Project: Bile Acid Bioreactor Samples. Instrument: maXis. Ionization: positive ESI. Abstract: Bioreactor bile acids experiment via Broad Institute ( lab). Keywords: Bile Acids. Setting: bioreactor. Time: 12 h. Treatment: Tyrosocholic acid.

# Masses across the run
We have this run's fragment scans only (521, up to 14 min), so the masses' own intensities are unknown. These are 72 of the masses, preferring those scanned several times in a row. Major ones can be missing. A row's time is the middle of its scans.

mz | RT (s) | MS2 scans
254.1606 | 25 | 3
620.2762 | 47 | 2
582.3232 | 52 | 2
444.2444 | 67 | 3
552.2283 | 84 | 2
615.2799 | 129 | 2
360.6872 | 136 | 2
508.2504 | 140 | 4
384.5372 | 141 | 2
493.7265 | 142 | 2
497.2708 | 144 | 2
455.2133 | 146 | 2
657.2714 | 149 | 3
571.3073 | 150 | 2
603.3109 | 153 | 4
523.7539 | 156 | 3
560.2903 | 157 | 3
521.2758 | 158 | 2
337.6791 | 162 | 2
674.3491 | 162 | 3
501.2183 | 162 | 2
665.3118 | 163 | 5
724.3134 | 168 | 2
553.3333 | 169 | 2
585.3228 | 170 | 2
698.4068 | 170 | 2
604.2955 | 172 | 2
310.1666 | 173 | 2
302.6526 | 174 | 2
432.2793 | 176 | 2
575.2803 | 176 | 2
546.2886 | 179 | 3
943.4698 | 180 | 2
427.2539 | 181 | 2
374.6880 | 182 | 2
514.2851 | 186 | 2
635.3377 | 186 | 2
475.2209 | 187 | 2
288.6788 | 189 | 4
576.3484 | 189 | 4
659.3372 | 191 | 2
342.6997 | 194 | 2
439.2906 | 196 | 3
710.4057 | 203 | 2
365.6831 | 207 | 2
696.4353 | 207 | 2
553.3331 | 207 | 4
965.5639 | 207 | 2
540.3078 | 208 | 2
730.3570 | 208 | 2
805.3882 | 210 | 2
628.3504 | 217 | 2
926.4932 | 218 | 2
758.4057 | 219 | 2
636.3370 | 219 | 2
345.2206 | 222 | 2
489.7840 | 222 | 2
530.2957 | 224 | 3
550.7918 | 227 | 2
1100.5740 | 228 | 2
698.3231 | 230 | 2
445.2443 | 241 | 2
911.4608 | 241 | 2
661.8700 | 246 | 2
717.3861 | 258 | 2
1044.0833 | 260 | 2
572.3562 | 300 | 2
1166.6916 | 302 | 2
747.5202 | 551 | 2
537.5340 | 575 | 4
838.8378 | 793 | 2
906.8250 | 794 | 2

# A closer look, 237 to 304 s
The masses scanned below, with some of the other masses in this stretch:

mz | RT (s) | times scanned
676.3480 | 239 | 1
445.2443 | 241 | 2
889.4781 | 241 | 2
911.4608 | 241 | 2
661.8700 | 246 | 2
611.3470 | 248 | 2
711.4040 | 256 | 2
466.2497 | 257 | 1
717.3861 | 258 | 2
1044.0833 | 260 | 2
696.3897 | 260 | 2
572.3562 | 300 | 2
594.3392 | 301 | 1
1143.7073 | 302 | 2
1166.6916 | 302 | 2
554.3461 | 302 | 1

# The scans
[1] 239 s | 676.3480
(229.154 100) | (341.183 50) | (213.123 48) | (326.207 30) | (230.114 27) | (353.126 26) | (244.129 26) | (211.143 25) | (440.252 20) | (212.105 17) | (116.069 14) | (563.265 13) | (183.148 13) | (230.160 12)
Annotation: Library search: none. No confident formula. By mass alone: 116.069 C5H10NO2+.

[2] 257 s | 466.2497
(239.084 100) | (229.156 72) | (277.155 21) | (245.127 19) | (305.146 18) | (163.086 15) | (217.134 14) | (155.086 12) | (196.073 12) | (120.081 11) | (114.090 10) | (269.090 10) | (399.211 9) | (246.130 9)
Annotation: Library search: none. No confident formula.

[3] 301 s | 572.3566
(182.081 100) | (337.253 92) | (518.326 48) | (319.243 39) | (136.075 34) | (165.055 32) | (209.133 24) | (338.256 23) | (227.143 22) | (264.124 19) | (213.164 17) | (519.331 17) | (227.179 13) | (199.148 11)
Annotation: [M+H]+, C33H49NO7, CC(CCC(=O)NC(Cc1ccc(O)cc1)C(=O)O)C1CCC2C3C(O)CC4CC(O)CCC4(C)C3CC(O)C12C, Tyr-CA [level 2].
Peak formulas, by exact mass: m/z 518.326 C33H44NO4+ (3 H2O lost); m/z 337.253 C24H33O+; m/z 319.243 C24H31+; m/z 264.124 C14H18NO4+ (piece *C(C)CCC(=O)NC(Cc1ccc(O)cc1)C(=O)O); m/z 227.179 C17H23+; m/z 227.143 C16H19O+; m/z 213.164 C16H21+; m/z 209.133 C16H17+; m/z 199.148 C15H19+; m/z 182.081 C9H12NO3+ (piece *NC(Cc1ccc(O)cc1)C(=O)O); m/z 165.055 C9H9O3+ (piece *C(Cc1ccc(O)cc1)C(=O)O); m/z 136.075 C8H10NO+ tyrosine immonium

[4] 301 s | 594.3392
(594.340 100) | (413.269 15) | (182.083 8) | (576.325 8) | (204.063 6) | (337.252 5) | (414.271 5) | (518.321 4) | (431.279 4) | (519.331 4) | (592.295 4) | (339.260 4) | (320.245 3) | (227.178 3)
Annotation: Elutes with scan 3, and together they fit one molecule, C33H49NO7, as [M+H]+ there and [M+Na]+ here. [M+Na]+ of C33H49NO7; probably Tyr-CA, CC(CCC(=O)NC(Cc1ccc(O)cc1)C(=O)O)C1CCC2C3C(O)CC4CC(O)CCC4(C)C3CC(O)C12C or a near isomer. (p = 0.83). Likely class: Steroids and steroid derivatives.
Peak formulas, by exact mass: m/z 594.340 C33H49NNaO7+ (precursor); m/z 576.325 C33H47NNaO6+ (H2O lost); m/z 320.245 C16H34NO5+
Possible structures for C33H49NO7 [M+Na]+ (probability): Tyr-CA, CC(CCC(=O)NC(Cc1ccc(O)cc1)C(=O)O)C1CCC2C3C(O)CC4CC(O)CCC4(C)C3CC(O)C12C, p=25%; none of these, p=75%

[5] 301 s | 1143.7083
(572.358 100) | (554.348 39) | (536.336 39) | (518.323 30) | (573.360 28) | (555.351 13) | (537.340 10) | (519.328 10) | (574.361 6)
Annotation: Appears at about the same time as scan 3, and together they fit one molecule, C33H49NO7, as [M+H]+ there and [2M+H]+ here. So this ion is probably C66H99N2O14+.

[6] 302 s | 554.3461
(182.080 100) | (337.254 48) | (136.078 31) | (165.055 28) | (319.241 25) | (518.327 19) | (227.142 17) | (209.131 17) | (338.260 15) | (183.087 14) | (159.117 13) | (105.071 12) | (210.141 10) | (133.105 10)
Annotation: Appears at about the same time as scan 3, and together they fit one molecule, C33H49NO7, as [M+H]+ there and [M+H-H2O]+ here. [M+H-H2O]+ of C33H49NO7; probably Tyr-CA, CC(CCC(=O)NC(Cc1ccc(O)cc1)C(=O)O)C1CCC2C3C(O)CC4CC(O)CCC4(C)C3CC(O)C12C or a near isomer. (p = 0.89). Likely class: Steroids and steroid derivatives.
Peak formulas, by exact mass: m/z 518.327 C33H44NO4+ (2 H2O lost); m/z 337.254 C24H33O+; m/z 319.241 C24H31+; m/z 227.142 C16H19O+; m/z 209.131 C16H17+; m/z 183.087 C6H15O6+; m/z 182.080 C9H12NO3+; m/z 165.055 C9H9O3+; m/z 159.117 C12H15+; m/z 105.071 C8H9+
Possible structures (probability): Tyr-CA, CC(CCC(=O)NC(Cc1ccc(O)cc1)C(=O)O)C1CCC2C3C(O)CC4CC(O)CCC4(C)C3CC(O)C12C as [M+H-H2O]+, p=32%; CC(CCC(=O)NC(Cc1ccc(O)cc1)C(=O)O)C1C(O)CC2C3C(O)CC4CC(O)CCC4(C)C3CCC21C as [M+H-H2O]+ (in silico), p=4%; CC(CCC(=O)NC(Cc1ccc(O)cc1)C(=O)O)C1CCC2C3C=CC4CC(O)CCC4(C)C3CC(O)C12C as [M+H]+ (in silico), p=3%; none of these, p=61%

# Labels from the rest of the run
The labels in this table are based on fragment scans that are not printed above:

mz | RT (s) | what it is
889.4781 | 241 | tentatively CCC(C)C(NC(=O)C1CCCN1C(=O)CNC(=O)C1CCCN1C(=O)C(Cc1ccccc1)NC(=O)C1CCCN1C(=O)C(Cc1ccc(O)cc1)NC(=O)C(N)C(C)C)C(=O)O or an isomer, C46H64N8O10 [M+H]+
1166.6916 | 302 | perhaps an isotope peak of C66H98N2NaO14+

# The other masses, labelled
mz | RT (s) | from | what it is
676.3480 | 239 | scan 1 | unlabelled
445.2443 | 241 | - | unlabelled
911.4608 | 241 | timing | probably [M+Na]+ of the molecule that gives 889.4781 (C46H64N8O10)
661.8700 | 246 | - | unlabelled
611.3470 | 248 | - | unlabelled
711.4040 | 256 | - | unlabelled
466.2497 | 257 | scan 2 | unlabelled
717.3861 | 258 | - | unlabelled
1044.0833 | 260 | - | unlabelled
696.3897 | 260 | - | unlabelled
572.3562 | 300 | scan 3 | putatively Tyr-CA, C33H49NO7 [M+H]+
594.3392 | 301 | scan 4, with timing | probably [M+Na]+ of the molecule that gives 572.3562 (putatively Tyr-CA)
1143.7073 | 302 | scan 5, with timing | probably [2M+H]+ of the molecule that gives 572.3562 (putatively Tyr-CA)
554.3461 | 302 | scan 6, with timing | probably [M+H-H2O]+ of the molecule that gives 572.3562 (putatively Tyr-CA)

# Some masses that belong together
- At 241 s, 2 masses probably come from one molecule, tentatively CCC(C)C(NC(=O)C1CCCN1C(=O)CNC(=O)C1CCCN1C(=O)C(Cc1ccccc1)NC(=O)C1CCCN1C(=O)C(Cc1ccc(O)cc1)NC(=O)C(N)C(C)C)C(=O)O or an isomer (C46H64N8O10): 889.4781 [M+H]+ and 911.4608 [M+Na]+.
- At 300 s, 4 masses probably come from one molecule, putatively Tyr-CA (C33H49NO7): 572.3562 [M+H]+, 594.3392 [M+Na]+, 554.3461 [M+H-H2O]+ and 1143.7073 [2M+H]+.